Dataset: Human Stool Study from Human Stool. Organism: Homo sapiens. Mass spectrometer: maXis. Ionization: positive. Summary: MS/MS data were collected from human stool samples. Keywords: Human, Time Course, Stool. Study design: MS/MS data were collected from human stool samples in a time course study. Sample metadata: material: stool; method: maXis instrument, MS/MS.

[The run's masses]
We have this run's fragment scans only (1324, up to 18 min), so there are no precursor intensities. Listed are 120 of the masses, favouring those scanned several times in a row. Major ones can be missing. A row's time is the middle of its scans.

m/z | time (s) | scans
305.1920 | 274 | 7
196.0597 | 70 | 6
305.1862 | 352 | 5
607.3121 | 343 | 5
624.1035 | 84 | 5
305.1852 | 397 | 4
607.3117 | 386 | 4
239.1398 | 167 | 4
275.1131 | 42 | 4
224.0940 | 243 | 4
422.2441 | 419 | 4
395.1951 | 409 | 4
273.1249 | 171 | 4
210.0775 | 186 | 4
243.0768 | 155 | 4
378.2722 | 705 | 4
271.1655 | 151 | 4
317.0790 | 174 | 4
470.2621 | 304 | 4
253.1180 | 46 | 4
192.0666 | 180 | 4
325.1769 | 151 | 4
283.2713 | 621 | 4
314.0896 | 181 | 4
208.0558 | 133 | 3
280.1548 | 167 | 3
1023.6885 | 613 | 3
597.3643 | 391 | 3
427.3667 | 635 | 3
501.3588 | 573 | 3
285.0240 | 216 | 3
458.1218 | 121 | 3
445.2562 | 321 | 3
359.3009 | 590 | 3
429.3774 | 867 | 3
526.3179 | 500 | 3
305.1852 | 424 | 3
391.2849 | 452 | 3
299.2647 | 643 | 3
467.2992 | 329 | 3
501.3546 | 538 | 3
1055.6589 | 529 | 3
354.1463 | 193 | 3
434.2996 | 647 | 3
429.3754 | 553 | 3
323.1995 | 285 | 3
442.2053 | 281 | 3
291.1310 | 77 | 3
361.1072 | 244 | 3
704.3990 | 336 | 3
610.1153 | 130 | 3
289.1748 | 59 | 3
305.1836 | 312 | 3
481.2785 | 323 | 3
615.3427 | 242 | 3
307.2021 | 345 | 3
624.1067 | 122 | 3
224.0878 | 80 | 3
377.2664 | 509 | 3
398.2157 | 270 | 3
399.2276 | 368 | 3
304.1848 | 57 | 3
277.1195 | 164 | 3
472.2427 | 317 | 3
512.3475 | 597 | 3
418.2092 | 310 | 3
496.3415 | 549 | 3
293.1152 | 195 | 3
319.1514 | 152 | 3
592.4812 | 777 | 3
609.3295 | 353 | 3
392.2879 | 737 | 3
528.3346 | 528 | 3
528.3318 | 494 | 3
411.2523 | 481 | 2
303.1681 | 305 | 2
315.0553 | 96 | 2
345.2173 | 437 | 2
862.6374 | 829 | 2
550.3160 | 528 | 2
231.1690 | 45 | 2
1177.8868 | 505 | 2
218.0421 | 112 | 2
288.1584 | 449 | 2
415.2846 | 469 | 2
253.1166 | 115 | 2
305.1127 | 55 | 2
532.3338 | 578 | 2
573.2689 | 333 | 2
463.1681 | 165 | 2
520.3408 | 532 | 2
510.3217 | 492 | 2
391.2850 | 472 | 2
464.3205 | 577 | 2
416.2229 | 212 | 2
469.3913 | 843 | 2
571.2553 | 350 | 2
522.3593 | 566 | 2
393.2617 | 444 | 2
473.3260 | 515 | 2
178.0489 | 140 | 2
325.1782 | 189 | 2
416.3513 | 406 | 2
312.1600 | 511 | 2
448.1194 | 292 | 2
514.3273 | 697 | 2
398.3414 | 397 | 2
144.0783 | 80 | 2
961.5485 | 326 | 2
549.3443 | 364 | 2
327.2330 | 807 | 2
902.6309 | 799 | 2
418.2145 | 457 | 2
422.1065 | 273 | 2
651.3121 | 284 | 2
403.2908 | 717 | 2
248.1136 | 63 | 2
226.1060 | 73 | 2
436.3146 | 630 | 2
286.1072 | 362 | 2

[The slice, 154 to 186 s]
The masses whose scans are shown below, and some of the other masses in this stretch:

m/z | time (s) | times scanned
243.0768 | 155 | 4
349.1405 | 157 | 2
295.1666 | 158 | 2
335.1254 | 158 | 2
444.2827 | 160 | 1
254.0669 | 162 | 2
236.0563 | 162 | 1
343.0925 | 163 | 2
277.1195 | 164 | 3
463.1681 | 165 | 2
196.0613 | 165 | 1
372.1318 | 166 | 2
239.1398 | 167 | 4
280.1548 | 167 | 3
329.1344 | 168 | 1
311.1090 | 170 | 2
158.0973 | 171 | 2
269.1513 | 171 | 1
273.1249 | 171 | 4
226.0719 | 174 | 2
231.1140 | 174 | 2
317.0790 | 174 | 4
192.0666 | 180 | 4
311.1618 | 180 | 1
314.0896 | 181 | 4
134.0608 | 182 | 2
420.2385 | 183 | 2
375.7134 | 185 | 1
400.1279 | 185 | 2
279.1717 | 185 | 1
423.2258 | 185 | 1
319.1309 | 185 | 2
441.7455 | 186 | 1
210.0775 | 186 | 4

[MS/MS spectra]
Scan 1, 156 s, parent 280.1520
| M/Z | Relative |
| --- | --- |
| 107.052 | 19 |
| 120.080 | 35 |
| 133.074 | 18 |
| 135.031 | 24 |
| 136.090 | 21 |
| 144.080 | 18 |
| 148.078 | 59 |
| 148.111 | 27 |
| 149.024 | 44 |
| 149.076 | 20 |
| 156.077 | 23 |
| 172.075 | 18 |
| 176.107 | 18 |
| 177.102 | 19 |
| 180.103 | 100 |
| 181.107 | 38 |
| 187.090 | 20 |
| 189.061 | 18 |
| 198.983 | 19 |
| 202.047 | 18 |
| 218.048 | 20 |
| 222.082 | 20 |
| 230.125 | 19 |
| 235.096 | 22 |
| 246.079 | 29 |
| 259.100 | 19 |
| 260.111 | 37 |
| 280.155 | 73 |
Ion formula probably C15H22NO4+. A better scan would help confirm this. Much of the strong signal is not assigned to this ion.

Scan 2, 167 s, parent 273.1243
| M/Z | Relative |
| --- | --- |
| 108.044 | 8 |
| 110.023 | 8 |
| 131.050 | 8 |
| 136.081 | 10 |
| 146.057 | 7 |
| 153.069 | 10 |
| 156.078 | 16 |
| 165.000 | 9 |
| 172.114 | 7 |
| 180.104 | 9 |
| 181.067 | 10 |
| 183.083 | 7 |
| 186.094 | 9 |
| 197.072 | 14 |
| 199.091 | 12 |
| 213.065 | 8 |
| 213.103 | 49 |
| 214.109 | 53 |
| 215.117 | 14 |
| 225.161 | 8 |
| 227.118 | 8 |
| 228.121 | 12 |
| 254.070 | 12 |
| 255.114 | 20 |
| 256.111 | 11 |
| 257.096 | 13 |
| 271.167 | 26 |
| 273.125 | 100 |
Ion formula probably C15H17N2O3+.

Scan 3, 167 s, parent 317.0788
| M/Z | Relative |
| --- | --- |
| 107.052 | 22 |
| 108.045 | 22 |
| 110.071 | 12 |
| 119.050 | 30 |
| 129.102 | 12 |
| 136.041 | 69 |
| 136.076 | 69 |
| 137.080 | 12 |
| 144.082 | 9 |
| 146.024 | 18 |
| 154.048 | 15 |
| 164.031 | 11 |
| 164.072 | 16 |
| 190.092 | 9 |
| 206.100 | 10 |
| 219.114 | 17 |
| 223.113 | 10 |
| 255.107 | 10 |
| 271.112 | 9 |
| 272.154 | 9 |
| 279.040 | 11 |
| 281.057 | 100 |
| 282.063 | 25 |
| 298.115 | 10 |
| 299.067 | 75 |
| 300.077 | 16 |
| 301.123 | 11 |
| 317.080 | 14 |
Ion formula probably C15H13N2O6+. A better scan would help confirm this.

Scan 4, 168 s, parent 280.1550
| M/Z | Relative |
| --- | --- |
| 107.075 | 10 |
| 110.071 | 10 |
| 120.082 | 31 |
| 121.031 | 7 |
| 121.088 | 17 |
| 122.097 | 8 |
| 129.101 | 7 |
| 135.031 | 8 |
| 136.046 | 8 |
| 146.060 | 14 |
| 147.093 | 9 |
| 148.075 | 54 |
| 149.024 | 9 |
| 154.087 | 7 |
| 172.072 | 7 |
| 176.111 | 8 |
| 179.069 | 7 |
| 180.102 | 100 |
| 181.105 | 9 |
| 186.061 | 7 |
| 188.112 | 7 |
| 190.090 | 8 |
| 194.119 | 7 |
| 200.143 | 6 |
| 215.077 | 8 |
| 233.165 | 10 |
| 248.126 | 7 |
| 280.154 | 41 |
Ion formula probably C15H22NO4+. Confidence 0.87.
Peak assignments: 120.082 = C8H10N+ loss of C7H12O4; 122.097 = C8H12N+ loss of C7H10O4; 146.060 = C9H8NO+ loss of C6H14O3; 148.075 = C9H10NO+ loss of C6H12O3; 149.024 = C8H5O3+ loss of C7H17NO; 154.087 = C8H12NO2+ loss of C7H10O2; 179.069 = C10H11O3+ loss of C5H11NO; 180.102 = C10H14NO2+ loss of C5H8O2; 200.143 = C14H18N+ loss of CH4O4; 248.126 = C14H18NO3+ loss of CH4O; 280.154 = C15H22NO4+ precursor

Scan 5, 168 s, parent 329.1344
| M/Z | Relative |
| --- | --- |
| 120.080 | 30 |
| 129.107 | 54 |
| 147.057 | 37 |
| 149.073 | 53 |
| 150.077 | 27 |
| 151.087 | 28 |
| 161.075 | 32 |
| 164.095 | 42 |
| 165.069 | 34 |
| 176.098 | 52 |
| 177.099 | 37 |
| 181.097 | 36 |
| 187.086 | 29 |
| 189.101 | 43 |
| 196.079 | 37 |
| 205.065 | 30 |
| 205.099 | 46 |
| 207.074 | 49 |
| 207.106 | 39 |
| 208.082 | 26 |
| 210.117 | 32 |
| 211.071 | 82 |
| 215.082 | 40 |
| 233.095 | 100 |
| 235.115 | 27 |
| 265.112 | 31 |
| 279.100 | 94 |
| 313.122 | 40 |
Composition C14H21N2O7+; not identified further. A better scan would help confirm this.

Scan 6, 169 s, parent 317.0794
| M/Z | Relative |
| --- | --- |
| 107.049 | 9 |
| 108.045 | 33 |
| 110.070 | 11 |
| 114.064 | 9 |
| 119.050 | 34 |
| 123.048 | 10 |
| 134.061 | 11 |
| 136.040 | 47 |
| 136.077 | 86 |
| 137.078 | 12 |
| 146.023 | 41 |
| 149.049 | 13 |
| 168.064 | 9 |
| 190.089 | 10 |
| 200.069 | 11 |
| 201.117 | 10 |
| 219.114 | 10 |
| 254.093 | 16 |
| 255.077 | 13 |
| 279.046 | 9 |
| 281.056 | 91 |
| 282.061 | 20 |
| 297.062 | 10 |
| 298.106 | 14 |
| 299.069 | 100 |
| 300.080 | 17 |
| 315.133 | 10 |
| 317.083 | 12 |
Losses from the precursor: H2O to 299.069, 2 H2O to 281.056. By mass alone: 108.045 C6H6NO+.

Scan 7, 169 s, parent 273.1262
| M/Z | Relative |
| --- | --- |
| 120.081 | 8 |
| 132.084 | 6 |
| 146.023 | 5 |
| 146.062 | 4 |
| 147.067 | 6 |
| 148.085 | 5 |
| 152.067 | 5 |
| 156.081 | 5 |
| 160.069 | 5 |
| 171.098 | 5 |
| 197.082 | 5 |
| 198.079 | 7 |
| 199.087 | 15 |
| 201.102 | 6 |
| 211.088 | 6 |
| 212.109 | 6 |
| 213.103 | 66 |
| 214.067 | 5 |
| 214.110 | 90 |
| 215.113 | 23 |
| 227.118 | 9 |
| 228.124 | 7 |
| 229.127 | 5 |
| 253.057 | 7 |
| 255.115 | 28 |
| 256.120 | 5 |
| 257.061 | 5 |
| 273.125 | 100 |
C15H17N2O3+; most likely C15H16N2O3 as [M+H]+. No structure assigned. A better scan would help confirm this. Confidence 0.71.
Structure candidates for C15H16N2O3 [M+H]+, most likely first: 5-acetamido-2-(2,5-dimethylpyrrol-1-yl)benzoic acid, CC(=O)Nc1ccc(-n2c(C)ccc2C)c(C(=O)O)c1: 13%; not listed: 87%
Peak assignments: 120.081 = C8H10N+ loss of C7H7NO3; 156.081 = C11H10N+ loss of C4H7NO3; 199.087 = C12H11N2O+ loss of C3H6O2; 201.102 = C12H13N2O+ loss of C3H4O2; 211.088 = C13H11N2O+ loss of C2H6O2; 213.103 = C13H13N2O+ loss of C2H4O2; 227.118 = C14H15N2O+ loss of CH2O2; 273.125 = C15H17N2O3+ precursor

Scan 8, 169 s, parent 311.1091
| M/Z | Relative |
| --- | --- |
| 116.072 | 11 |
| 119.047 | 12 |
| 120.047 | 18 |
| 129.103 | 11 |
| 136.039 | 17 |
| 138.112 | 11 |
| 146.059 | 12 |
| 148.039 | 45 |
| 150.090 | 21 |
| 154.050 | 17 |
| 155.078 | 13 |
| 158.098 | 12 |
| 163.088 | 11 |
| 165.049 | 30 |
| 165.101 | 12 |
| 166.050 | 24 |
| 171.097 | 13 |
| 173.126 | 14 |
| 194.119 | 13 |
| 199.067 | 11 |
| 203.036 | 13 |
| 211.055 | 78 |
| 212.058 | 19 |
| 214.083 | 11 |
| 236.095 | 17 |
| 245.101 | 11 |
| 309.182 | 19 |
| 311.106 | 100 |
Losses from the precursor: C6H10O4 to 165.049. By mass alone: 129.103 C6H13N2O+, 116.072 C5H10NO2+.

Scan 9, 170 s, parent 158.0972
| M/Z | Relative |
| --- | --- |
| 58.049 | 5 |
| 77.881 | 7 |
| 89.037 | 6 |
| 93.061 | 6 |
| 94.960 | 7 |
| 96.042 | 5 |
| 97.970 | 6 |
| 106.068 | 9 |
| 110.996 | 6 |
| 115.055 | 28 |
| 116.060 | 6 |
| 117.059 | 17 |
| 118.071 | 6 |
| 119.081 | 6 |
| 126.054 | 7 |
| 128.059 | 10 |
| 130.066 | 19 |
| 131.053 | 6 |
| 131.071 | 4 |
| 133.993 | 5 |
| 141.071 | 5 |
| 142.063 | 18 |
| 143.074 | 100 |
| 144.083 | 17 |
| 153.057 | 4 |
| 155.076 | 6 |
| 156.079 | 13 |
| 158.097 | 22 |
Composition C11H12N+; not identified further. Possibly formed in the source.

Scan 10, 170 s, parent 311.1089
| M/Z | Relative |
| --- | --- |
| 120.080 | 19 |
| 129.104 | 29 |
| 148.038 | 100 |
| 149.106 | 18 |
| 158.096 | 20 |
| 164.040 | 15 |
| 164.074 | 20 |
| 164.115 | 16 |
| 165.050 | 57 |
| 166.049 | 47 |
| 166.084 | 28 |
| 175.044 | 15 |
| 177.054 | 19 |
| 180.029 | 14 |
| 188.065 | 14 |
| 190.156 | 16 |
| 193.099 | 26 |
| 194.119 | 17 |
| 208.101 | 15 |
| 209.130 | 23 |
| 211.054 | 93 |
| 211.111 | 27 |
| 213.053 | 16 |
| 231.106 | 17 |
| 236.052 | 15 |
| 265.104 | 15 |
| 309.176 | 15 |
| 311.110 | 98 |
Losses from the precursor: CH2O2 to 265.104, C6H10O4 to 165.050.

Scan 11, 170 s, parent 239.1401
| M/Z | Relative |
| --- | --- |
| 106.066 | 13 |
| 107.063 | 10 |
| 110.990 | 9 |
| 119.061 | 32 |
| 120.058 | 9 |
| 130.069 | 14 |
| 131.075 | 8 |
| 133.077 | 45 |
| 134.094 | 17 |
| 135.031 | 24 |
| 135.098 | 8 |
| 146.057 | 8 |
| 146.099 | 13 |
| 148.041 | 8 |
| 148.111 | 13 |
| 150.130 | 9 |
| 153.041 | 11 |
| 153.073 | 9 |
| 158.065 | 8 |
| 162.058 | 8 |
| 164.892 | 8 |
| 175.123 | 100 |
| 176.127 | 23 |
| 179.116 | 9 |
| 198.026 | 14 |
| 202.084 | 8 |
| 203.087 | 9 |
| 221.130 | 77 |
C12H19N2O3+; most likely C12H18N2O3 as [M+H]+. No structure assigned. A better scan would help confirm this. Confidence 0.80.
Peak assignments: 106.066 = C7H8N+ loss of C5H11NO3; 119.061 = C7H7N2+ loss of C5H12O3; 133.077 = C8H9N2+ loss of C4H10O3; 148.111 = C10H14N+ loss of C2H5NO3; 175.123 = C11H15N2+ loss of CH2O2 + H2O; 179.116 = C10H15N2O+ loss of C2H4O2

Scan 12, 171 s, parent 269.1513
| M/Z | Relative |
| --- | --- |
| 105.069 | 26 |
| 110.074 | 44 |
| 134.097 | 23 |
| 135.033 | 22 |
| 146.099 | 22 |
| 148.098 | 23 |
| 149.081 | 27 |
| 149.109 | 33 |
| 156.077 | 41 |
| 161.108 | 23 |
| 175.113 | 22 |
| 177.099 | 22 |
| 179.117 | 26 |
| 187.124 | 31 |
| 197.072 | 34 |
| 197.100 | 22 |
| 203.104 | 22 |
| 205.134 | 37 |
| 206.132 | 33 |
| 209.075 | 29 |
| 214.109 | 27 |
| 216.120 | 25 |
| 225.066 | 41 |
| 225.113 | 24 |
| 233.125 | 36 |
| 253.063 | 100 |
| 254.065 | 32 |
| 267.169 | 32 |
Losses from the precursor: CH2O2 + H2O to 205.134. By mass alone: 134.097 C9H12N+.

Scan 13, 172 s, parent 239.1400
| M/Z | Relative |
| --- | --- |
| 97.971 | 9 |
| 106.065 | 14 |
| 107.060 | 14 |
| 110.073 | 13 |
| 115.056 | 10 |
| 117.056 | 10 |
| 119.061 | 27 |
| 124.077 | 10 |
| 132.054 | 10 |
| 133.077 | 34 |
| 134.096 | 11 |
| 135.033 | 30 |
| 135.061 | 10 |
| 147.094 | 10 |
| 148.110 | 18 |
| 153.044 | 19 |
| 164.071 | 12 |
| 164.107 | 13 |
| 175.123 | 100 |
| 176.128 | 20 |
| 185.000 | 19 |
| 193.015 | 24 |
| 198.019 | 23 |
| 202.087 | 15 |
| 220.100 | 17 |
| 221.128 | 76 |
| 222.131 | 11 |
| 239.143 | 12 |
Tentative formulas, best first: C10H24O4P+, score 0.53; C12H19N2O3+, score 0.25. The first would be C10H23O4P as [M+H]+. Losses from the precursor: H2O to 221.128, CH2O2 + H2O to 175.123.

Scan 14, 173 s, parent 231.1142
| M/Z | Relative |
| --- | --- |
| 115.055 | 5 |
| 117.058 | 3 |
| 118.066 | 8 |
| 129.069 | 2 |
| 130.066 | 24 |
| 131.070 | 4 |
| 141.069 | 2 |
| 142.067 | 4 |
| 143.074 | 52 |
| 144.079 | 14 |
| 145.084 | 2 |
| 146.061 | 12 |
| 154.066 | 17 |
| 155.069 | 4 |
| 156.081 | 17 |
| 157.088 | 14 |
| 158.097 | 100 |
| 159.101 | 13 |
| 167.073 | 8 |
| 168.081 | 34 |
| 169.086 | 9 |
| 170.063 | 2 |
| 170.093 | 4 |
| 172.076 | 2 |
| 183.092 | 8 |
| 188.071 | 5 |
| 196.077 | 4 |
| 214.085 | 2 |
[M+H]+, C13H14N2O2, CC1NC(C(=O)O)Cc2c1[nH]c1ccccc21, Tetrahydroharman-3-carboxylic acid [level 2]. Belongs to Alkaloids and derivatives / Harmala alkaloids.
Peak assignments: 118.066 = C8H8N+ loss of C5H7NO2; 130.066 = C9H8N+ indolylmethyl (quinolinium); 154.066 = C11H8N+ loss of C2H7NO2; 156.081 = C11H10N+ loss of C2H5NO2; 158.097 = C11H12N+ loss of C2H3NO2; 168.081 = C12H10N+ loss of CH5NO2; 188.071 = C11H10NO2+ loss of C2H5N; 214.085 = C13H12NO2+ loss of NH3

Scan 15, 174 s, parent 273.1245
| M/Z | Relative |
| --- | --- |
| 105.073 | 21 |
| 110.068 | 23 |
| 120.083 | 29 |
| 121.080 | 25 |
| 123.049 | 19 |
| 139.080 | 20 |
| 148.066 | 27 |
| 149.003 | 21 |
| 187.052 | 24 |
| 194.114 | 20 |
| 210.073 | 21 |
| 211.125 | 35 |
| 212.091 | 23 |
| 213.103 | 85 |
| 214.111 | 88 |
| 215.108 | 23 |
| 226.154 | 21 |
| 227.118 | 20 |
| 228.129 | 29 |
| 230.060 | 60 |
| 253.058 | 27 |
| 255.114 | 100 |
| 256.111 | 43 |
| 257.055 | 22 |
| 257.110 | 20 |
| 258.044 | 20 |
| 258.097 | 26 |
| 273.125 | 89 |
Ion formula probably C15H17N2O3+.

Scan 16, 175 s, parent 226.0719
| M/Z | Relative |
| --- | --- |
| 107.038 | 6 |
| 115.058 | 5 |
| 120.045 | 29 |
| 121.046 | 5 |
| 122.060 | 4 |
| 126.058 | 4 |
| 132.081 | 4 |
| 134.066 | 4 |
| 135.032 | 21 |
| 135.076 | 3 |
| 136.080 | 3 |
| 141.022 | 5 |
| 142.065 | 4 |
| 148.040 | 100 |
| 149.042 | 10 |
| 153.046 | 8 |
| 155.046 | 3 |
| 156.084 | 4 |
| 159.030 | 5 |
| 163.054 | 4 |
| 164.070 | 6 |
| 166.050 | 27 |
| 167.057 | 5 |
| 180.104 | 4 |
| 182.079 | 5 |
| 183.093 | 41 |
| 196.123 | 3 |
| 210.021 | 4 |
C10H12NO5+; most likely C10H11NO5 as [M+H]+. No structure assigned. Confidence 0.93.
Structure candidates for C10H11NO5 [M+H]+, most likely first: O=C(O)CCNc1cc(C(=O)O)ccc1O (in silico): 17%; not listed: 83%
Peak assignments: 120.045 = C7H6NO+ loss of C3H6O4; 148.040 = C8H6NO2+ loss of C2H6O3; 164.070 = C9H10NO2+ loss of CH2O3; 166.050 = C8H8NO3+ loss of C2H4O2; 182.079 = C9H12NO3+ loss of CO2

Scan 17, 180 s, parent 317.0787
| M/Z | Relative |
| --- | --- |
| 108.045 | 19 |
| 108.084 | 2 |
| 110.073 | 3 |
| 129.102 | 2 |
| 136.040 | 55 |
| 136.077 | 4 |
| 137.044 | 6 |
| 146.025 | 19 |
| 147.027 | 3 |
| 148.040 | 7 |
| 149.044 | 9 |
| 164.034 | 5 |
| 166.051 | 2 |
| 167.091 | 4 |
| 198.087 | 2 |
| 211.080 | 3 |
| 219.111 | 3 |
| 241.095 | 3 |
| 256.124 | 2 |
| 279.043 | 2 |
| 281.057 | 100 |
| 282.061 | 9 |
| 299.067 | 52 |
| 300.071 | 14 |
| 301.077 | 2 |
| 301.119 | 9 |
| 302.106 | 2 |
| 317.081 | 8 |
C15H13N2O6+; most likely C15H12N2O6 as [M+H]+. No structure assigned. Confidence 0.98. Class: Benzene and substituted derivatives.
Peak assignments: 108.045 = C6H6NO+; 136.040 = C7H6NO2+ loss of C8H7NO4; 148.040 = C8H6NO2+ loss of C7H7NO4; 164.034 = C8H6NO3+ loss of C7H7NO3; 281.057 = C15H9N2O4+ loss of 2 H2O; 299.067 = C15H11N2O5+ loss of H2O

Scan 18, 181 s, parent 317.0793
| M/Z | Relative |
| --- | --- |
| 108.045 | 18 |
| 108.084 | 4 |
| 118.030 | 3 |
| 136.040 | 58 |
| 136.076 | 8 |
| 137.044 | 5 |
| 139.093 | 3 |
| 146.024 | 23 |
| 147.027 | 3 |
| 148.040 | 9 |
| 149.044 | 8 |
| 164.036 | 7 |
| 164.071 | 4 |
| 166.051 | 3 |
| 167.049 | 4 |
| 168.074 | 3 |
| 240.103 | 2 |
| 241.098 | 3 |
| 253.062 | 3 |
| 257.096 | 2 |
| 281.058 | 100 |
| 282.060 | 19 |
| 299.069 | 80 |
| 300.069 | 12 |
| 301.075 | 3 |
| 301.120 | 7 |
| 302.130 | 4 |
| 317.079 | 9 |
C15H13N2O6+; most likely C15H12N2O6 as [M+H]+. No structure assigned.

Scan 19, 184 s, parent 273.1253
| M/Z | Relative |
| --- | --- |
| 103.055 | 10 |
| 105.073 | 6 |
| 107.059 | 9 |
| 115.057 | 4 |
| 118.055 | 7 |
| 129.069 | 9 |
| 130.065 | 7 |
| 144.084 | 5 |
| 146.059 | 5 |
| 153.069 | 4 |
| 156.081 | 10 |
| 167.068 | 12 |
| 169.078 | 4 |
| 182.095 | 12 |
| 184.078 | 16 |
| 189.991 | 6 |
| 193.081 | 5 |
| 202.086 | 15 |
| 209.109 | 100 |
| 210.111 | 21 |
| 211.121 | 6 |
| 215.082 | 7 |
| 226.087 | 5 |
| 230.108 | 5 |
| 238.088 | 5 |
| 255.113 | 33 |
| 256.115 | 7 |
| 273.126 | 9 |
C15H17N2O3+; most likely C15H16N2O3 as [M+H]+. No structure assigned. Confidence 0.92. Class: Carboxylic acids and derivatives.
Peak assignments: 103.055 = C8H7+ loss of C7H10N2O3; 107.059 = C6H7N2+ loss of C9H10O3; 129.069 = C10H9+ loss of C5H8N2O3; 130.065 = C9H8N+ loss of C6H9NO3; 146.059 = C9H8NO+ loss of C6H9NO2; 153.069 = C12H9+ loss of C3H8N2O3; 156.081 = C11H10N+ loss of C4H7NO3; 167.068 = C9H11O3+ loss of C6H6N2; 182.095 = C13H12N+ loss of C2H5NO3; 202.086 = C12H12NO2+ loss of C3H5NO; 209.109 = C14H13N2+ loss of CH2O2 + H2O; 211.121 = C14H15N2+ loss of CH2O3; 215.082 = C12H11N2O2+ loss of C3H6O; 226.087 = C14H12NO2+ loss of CH5NO; 255.113 = C15H15N2O2+ loss of H2O; 273.126 = C15H17N2O3+ precursor

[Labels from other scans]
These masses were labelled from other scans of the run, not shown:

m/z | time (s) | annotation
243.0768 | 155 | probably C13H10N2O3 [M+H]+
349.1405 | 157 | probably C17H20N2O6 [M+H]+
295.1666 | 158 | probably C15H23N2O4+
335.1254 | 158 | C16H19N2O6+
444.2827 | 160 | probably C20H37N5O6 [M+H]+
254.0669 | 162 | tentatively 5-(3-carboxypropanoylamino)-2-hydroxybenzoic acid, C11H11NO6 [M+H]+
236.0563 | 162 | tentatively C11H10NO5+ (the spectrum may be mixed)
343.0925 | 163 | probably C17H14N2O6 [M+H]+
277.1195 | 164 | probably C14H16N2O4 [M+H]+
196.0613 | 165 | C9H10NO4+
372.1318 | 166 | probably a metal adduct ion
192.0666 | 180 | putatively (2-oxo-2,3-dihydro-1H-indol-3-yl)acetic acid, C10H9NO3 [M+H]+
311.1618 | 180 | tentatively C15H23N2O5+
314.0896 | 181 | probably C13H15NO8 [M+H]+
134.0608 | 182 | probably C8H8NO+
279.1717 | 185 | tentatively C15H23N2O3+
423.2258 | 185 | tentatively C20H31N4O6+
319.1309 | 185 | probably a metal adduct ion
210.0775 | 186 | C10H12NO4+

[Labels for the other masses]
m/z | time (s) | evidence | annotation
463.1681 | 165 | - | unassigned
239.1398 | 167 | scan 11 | probably C12H18N2O3 [M+H]+
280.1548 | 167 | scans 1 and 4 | tentatively C15H22NO4+ (the spectrum may be mixed)
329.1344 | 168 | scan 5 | probably C14H21N2O7+
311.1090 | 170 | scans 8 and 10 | unassigned
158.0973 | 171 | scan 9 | probably C11H12N+
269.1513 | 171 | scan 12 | unassigned
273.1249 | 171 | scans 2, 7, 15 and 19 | probably C15H16N2O3 [M+H]+
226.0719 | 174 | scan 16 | probably C10H11NO5 [M+H]+
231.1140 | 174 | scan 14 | putatively Tetrahydroharman-3-carboxylic acid, C13H14N2O2 [M+H]+
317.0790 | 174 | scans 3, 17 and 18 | probably C15H12N2O6 [M+H]+
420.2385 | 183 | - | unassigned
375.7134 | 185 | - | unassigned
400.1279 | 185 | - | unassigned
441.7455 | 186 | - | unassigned